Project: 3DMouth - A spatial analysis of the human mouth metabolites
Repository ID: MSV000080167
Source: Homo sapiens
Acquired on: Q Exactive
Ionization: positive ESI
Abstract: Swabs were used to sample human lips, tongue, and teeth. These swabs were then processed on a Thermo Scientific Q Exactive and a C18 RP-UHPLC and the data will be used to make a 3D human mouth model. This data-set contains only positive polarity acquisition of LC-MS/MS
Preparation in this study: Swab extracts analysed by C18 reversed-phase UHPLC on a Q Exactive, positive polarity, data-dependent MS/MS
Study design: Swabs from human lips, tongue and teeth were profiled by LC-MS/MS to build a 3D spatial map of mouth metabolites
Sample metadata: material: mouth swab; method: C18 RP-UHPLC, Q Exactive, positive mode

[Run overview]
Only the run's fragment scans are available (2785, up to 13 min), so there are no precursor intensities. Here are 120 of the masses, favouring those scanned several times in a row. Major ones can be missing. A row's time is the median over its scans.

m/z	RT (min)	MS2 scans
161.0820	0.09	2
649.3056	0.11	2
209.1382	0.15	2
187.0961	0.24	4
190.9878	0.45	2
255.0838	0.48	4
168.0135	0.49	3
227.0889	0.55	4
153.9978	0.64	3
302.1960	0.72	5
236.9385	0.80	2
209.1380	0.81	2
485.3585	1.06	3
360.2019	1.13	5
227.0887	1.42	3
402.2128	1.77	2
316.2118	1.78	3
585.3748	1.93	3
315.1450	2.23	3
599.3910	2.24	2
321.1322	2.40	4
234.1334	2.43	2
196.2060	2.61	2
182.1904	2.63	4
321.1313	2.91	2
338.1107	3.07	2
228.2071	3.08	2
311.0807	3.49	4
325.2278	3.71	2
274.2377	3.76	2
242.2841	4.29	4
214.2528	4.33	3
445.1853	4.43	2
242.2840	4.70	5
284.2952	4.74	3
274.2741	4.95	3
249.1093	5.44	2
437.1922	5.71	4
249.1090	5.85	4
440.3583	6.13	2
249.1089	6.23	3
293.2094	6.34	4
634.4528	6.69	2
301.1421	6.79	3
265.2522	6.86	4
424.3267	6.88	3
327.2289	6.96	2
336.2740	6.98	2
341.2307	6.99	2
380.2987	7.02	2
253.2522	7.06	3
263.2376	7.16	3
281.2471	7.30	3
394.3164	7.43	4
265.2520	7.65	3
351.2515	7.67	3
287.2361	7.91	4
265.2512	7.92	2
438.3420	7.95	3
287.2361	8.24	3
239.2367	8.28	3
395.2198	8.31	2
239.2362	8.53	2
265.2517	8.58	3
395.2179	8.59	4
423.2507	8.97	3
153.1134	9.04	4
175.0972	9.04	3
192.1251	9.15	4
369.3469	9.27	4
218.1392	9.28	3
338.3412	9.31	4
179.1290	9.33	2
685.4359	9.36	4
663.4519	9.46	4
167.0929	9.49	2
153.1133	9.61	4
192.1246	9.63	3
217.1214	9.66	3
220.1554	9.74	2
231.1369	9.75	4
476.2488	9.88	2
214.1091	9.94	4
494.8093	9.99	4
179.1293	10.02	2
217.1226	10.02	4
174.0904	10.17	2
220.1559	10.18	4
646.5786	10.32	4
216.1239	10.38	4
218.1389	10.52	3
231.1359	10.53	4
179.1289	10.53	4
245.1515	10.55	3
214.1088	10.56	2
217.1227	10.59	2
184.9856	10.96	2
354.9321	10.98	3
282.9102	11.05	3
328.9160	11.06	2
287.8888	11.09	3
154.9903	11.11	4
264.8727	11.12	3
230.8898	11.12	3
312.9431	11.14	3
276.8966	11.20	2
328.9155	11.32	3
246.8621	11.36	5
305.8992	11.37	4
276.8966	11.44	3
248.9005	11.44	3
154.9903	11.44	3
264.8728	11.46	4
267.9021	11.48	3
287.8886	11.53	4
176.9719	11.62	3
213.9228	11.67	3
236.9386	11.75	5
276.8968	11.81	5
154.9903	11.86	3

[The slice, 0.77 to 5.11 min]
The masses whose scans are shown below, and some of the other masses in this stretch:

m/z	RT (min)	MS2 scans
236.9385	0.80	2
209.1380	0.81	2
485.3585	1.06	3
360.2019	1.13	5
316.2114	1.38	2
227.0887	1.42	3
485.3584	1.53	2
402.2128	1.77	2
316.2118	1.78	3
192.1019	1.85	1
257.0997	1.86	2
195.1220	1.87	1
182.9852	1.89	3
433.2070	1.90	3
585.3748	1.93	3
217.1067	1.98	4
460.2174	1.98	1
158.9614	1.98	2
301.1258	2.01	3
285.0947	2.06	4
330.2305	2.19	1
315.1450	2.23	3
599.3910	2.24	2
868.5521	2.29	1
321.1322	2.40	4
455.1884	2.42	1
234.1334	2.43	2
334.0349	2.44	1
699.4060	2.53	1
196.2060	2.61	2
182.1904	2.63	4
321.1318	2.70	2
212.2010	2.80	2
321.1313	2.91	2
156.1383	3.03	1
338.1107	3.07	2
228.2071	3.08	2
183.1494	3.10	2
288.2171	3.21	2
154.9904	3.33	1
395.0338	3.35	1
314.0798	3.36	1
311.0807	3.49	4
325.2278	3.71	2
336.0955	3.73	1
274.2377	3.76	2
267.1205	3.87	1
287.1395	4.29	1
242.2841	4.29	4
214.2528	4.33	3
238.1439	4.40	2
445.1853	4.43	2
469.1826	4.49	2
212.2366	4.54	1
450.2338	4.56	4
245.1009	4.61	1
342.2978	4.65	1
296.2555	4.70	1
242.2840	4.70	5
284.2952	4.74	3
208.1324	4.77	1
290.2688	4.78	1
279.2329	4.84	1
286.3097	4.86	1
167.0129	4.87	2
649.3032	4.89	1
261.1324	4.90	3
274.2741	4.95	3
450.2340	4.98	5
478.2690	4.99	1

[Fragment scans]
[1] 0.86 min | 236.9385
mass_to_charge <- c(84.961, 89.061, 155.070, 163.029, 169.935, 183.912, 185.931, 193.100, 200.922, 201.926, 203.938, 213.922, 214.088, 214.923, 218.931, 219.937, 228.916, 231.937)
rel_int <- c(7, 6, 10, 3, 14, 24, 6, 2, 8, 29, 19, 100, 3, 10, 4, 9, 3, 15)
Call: Likely inorganic or metal-containing ion.

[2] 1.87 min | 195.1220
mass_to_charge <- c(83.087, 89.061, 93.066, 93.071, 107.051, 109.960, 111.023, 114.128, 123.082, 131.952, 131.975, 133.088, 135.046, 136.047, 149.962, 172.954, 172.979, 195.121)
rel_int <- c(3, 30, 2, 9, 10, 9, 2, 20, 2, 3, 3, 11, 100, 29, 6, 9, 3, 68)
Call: The ion is C11H16NO2+. What was isolated is the M+1 isotope of that ion.

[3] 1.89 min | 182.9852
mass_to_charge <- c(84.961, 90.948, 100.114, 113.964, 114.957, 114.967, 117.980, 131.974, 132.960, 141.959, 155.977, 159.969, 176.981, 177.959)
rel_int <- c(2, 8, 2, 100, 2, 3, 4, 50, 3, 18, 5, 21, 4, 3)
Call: Likely inorganic or metal-containing ion.

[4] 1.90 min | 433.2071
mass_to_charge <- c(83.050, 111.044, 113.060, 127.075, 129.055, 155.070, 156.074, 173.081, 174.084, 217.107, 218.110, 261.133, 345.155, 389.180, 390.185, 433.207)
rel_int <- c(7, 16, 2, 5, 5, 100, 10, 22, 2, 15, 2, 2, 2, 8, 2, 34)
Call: Tentatively 1,4,7,14,17,20-hexaoxacyclohexacosane-8,13,21,26-tetrone, O=C1CCCCC(=O)OCCOCCOC(=O)CCCCC(=O)OCCOCCO1 (C20H32O10, [M+H]+). Class: Carboxylic acids and derivatives.
Annotated peaks: 83.050 C5H7O+ | 111.044 C6H7O2+ | 127.075 C7H11O2+ | 129.055 C6H9O3+ | 155.070 C8H11O3+ | 173.081 C8H13O4+ | 217.107 C10H17O5+ | 389.180 C18H29O9+ | 433.207 C20H33O10+ precursor
Candidates for C20H32O10 [M+H]+, with the chance of each: 1,4,7,14,17,20-hexaoxacyclohexacosane-8,13,21,26-tetrone, O=C1CCCCC(=O)OCCOCCOC(=O)CCCCC(=O)OCCOCCO1: 0.67 | none of these: 0.33

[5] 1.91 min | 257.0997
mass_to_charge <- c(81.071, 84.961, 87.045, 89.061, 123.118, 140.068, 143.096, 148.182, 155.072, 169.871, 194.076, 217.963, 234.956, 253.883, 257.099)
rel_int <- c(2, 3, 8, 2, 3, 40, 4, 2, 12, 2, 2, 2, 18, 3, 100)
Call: The ion is C10H18NaO6+. Another ion of the same compound would help confirm this.

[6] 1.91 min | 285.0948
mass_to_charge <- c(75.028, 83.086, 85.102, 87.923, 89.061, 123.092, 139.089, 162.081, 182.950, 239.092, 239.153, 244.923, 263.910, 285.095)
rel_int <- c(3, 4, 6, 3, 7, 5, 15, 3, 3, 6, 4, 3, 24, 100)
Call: Ion formula probably C11H18NaO7+. Another ion of the same compound would help confirm this.

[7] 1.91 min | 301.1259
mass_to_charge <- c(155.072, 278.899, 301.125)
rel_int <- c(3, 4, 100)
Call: The ion is C13H18N4NaO3+. Another ion of the same compound would help confirm this.

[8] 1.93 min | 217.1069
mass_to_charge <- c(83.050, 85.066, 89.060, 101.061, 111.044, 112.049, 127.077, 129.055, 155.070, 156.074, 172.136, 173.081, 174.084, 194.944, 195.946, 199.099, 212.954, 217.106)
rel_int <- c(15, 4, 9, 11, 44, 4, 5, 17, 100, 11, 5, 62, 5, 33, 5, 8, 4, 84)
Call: Ion formula probably C10H17O5+.
Annotated peaks: 83.050 C5H7O+ | 89.060 C4H9O2+ | 101.061 C5H9O2+ | 111.044 C6H7O2+ | 127.077 C7H11O2+ | 129.055 C6H9O3+ | 155.070 C8H11O3+ | 173.081 C8H13O4+ | 199.099 C10H15O4+ | 217.106 C10H17O5+ precursor

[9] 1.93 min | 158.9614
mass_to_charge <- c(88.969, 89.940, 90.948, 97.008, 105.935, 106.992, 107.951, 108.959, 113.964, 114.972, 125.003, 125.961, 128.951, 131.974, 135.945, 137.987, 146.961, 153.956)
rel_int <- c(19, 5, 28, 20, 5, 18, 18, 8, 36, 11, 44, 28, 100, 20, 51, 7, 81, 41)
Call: Likely salt cluster ion.

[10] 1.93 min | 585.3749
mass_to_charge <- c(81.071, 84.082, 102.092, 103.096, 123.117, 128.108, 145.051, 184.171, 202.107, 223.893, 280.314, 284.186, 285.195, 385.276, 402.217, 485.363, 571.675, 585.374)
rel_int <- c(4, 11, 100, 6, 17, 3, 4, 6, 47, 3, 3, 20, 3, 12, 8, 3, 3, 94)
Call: Ion formula probably C30H53N2O9+.
Annotated peaks: 81.071 C6H9+ | 84.082 C5H10N+ | 102.092 C5H12NO+ | 123.117 C9H15+ | 145.051 C6H9O4+ | 184.171 C11H22NO+ | 202.107 C9H16NO4+ | 284.186 C15H26NO4+ | 402.217 C19H32NO8+ | 585.374 C30H53N2O9+ precursor
Candidates for C30H52N2O9 [M+H]+, with the chance of each: CC1(C)CC(OC(=O)CCC(=O)OC2CC(C)(C)N(CCOC(=O)CCC(=O)O)C(C)(C)C2)CC(C)(C)N1CCO (in silico): 0.10 | none of these: 0.90

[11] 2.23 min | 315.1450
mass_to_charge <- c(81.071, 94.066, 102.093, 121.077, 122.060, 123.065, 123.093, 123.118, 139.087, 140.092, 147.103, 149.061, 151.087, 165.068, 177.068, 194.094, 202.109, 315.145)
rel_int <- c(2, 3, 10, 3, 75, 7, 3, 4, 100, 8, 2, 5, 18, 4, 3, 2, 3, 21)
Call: Low-mass fragments fit 102.093 C5H12NO+. Formula candidates: C16H19N4O3+, score 0.46. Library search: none.

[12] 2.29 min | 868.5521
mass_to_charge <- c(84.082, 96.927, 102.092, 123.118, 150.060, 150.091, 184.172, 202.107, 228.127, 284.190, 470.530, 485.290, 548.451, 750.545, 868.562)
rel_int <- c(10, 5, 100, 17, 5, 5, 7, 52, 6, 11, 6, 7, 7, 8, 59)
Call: Low-mass fragments fit 123.118 C9H15+, 84.082 C5H10N+. No confident formula. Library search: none.

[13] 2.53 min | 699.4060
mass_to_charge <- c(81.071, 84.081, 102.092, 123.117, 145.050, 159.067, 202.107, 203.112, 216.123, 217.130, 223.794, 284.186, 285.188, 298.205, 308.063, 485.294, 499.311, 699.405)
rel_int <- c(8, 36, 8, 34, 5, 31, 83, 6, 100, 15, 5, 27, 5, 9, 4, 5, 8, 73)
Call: Low-mass fragments fit 84.081 C5H10N+, 81.071 C6H9+. No confident formula. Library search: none.

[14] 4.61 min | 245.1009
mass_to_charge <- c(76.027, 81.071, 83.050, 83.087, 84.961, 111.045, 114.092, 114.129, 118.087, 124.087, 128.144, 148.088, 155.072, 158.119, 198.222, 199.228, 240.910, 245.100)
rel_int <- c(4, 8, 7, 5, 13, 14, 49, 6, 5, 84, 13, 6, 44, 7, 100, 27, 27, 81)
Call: Low-mass fragments fit 81.071 C6H9+. No confident formula. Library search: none.

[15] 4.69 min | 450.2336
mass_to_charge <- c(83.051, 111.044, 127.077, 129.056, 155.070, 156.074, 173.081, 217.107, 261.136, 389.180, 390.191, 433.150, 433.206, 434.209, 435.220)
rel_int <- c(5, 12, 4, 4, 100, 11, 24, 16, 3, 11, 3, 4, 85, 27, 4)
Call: Likely 1,4,7,14,17,20-hexaoxacyclohexacosane-8,13,21,26-tetrone, O=C1CCCCC(=O)OCCOCCOC(=O)CCCCC(=O)OCCOCCO1 (C20H32O10, [M+NH4]+).
Annotated peaks: 83.051 C5H7O+ | 111.044 C6H7O2+ | 155.070 C8H11O3+ | 173.081 C8H13O4+ | 217.107 C10H17O5+ | 389.180 C18H29O9+ | 433.206 C20H33O10+
Candidates for C20H32O10 [M+NH4]+, with the chance of each: 1,4,7,14,17,20-hexaoxacyclohexacosane-8,13,21,26-tetrone, O=C1CCCCC(=O)OCCOCCOC(=O)CCCCC(=O)OCCOCCO1: 0.74 | none of these: 0.26

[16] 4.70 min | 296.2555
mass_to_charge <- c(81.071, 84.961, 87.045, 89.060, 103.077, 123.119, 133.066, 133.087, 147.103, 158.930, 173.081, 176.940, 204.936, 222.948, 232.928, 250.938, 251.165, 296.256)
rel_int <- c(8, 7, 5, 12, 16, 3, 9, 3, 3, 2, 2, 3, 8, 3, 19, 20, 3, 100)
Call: Low-mass fragments fit 89.060 C4H9O2+, 87.045 C4H7O2+, 81.071 C6H9+. No confident formula. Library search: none.

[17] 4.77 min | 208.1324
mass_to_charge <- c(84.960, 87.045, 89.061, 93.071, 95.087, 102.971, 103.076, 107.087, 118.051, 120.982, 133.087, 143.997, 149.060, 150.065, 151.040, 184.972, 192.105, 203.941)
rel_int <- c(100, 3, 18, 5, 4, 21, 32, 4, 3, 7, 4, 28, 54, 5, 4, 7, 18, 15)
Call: Ion formula probably C12H18NO2+. Some main peaks are unassigned, so the spectrum may be mixed.

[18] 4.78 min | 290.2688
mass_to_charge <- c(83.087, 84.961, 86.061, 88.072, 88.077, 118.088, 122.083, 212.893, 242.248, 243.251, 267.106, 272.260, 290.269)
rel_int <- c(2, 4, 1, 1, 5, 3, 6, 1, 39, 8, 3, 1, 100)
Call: Likely formula C16H35NO3 ([M+H]+, ion C16H36NO3+). Class: Organonitrogen compounds.
Annotated peaks: 83.087 C6H11+ | 88.077 C4H10NO+ | 118.088 C5H12NO2+ | 122.083 C4H12NO3+ | 242.248 C15H32NO+ | 290.269 C16H36NO3+ precursor
Candidates for C16H35NO3 [M+H]+, with the chance of each: N,N-bis(2-hydroxyethyl)dodecan-1-amine oxide, CCCCCCCCCCCC[N+]([O-])(CCO)CCO: 0.46 | none of these: 0.54

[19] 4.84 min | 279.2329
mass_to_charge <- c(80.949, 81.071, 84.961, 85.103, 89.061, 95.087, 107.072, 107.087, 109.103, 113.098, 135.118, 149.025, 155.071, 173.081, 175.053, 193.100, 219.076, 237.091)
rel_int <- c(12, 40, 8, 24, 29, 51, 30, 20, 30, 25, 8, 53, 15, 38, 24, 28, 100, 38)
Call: The ion is C18H31O2+. A better scan would help confirm this. Some main peaks are unassigned, so the spectrum may be mixed.

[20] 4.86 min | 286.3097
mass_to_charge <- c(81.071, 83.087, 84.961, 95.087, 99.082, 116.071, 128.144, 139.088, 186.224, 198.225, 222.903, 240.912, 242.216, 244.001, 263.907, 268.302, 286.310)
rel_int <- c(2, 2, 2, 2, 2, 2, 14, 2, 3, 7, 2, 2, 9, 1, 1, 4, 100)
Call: Ion formula probably C18H40NO+. A better scan would help confirm this.

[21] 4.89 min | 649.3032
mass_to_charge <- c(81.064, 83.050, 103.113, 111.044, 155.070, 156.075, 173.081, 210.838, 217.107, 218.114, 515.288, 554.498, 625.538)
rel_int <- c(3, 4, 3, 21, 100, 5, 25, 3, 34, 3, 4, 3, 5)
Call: Ion formula probably C30H49O15+.
Annotated peaks: 83.050 C5H7O+ | 111.044 C6H7O2+ | 155.070 C8H11O3+ | 173.081 C8H13O4+ | 217.107 C10H17O5+
Candidates for C30H48O15 [M+H]+, with the chance of each: O=C1CCCCC(=O)OCCOCCOC(=O)CCCCC(=O)OCCOCCOC(=O)CCCCC(=O)OCCOCCO1 (in silico): 0.22 | none of these: 0.78

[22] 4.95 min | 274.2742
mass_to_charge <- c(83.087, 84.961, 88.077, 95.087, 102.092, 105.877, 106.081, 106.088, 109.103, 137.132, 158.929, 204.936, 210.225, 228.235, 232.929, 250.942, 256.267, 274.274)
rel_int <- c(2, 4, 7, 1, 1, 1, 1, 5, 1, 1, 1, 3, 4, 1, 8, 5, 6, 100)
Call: The ion is C16H36NO2+. Class: Fatty Acyls. A better scan would help confirm this.
Annotated peaks: 83.087 C6H11+ | 95.087 C7H11+ | 109.103 C8H13+ | 137.132 C10H17+ | 228.235 C14H30NO+ | 256.267 C16H34NO+ | 274.274 C16H36NO2+ precursor

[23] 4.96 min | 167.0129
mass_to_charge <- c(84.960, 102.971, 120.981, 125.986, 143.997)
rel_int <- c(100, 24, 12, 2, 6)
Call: Likely inorganic or metal-containing ion.

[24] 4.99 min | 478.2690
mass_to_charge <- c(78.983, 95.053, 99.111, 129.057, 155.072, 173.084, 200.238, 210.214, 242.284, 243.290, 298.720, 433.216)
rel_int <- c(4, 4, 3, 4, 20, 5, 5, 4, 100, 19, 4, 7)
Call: Ion formula probably C22H40NO10+. A better scan would help confirm this.
Annotated peaks: 129.057 C6H9O3+ | 155.072 C8H11O3+ | 200.238 C13H30N+ | 242.284 C16H36N+

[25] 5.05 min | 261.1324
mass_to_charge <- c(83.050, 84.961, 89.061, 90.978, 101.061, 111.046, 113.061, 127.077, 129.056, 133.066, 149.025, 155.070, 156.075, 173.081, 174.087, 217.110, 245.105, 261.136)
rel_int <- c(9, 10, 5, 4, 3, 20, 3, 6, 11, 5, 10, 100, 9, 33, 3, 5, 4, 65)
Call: Reads as magnesium adduct ion (MgC12H19N3O2+).

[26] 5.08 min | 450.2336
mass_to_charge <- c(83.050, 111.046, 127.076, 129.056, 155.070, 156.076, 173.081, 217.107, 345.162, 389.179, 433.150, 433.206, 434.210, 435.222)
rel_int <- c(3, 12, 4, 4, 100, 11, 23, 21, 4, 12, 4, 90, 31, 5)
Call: Likely 1,4,7,14,17,20-hexaoxacyclohexacosane-8,13,21,26-tetrone, O=C1CCCCC(=O)OCCOCCOC(=O)CCCCC(=O)OCCOCCO1 (C20H32O10, [M+NH4]+). Class: Carboxylic acids and derivatives.
Annotated peaks: 111.046 C6H7O2+ | 129.056 C6H9O3+ | 155.070 C8H11O3+ | 173.081 C8H13O4+ | 217.107 C10H17O5+ | 389.179 C18H29O9+ | 433.206 C20H33O10+
Candidates for C20H32O10 [M+NH4]+, with the chance of each: 1,4,7,14,17,20-hexaoxacyclohexacosane-8,13,21,26-tetrone, O=C1CCCCC(=O)OCCOCCOC(=O)CCCCC(=O)OCCOCCO1: 0.74 | none of these: 0.26

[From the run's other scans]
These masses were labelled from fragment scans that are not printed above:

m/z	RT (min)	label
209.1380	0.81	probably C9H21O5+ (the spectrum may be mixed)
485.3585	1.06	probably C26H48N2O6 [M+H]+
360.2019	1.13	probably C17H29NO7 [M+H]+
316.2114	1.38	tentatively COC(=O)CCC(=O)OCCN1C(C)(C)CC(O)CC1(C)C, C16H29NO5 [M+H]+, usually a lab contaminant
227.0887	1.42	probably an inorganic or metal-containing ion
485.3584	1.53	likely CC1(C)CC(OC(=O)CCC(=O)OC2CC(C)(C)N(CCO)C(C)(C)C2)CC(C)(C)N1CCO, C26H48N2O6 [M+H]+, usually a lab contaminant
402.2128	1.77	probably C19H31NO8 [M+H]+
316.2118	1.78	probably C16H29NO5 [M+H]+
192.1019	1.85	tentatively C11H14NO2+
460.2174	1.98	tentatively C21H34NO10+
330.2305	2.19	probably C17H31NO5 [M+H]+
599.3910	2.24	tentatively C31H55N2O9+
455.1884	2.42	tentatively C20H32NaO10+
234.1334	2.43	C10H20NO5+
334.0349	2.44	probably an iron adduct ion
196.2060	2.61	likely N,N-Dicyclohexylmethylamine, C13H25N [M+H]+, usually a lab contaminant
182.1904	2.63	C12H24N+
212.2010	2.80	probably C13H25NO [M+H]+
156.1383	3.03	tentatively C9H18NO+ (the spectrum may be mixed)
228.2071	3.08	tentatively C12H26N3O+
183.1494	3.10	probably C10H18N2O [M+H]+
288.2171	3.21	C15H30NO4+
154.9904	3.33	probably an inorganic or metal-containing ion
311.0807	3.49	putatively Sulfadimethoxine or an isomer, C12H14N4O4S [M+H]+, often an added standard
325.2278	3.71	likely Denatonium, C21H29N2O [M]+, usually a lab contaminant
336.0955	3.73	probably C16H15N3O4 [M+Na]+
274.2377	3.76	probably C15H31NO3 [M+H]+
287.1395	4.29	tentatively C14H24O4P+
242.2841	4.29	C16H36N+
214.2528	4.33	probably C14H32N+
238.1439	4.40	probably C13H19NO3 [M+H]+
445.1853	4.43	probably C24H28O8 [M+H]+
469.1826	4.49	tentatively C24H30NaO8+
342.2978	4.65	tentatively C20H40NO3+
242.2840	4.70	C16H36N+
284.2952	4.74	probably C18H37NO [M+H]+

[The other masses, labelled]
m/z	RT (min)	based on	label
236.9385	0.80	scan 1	probably an inorganic or metal-containing ion
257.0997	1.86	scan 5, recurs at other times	probably C10H18NaO6+ (perhaps background, or a peak's tail)
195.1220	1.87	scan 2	perhaps an isotope peak of C11H16NO2+
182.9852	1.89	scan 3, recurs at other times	probably an inorganic or metal-containing ion (perhaps background, or a peak's tail)
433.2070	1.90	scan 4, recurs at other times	tentatively 1,4,7,14,17,20-hexaoxacyclohexacosane-8,13,21,26-tetrone, C20H32O10 [M+H]+, usually a lab contaminant (perhaps background, or a peak's tail)
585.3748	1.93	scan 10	tentatively C30H53N2O9+
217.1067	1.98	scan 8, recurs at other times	tentatively C10H17O5+ (perhaps background, or a peak's tail)
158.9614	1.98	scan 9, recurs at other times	probably a salt cluster ion (perhaps background, or a peak's tail)
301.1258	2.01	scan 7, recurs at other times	probably C13H18N4NaO3+ (perhaps background, or a peak's tail)
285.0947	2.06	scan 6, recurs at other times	tentatively C11H18NaO7+ (perhaps background, or a peak's tail)
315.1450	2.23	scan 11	unknown
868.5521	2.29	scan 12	unknown
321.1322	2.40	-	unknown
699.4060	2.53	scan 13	unknown
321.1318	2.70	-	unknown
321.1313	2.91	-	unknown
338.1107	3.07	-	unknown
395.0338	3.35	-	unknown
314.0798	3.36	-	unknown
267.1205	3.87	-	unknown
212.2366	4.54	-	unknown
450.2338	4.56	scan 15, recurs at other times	likely 1,4,7,14,17,20-hexaoxacyclohexacosane-8,13,21,26-tetrone, C20H32O10 [M+NH4]+, usually a lab contaminant (perhaps background, or a peak's tail)
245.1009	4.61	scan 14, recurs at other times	unknown (perhaps background, or a peak's tail)
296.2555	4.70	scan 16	unknown
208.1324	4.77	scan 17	tentatively C12H18NO2+ (the spectrum may be mixed)
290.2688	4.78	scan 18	probably C16H35NO3 [M+H]+
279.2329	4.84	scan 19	probably C18H31O2+ (the spectrum may be mixed)
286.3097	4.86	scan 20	tentatively C18H40NO+
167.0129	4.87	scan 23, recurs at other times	probably an inorganic or metal-containing ion (perhaps background, or a peak's tail)
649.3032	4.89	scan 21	tentatively C30H49O15+
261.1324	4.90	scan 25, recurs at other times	probably a magnesium adduct ion (perhaps background, or a peak's tail)
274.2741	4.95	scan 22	probably C16H36NO2+
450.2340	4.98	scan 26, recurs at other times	likely 1,4,7,14,17,20-hexaoxacyclohexacosane-8,13,21,26-tetrone, C20H32O10 [M+NH4]+, usually a lab contaminant (perhaps background, or a peak's tail)
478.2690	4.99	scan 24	tentatively C22H40NO10+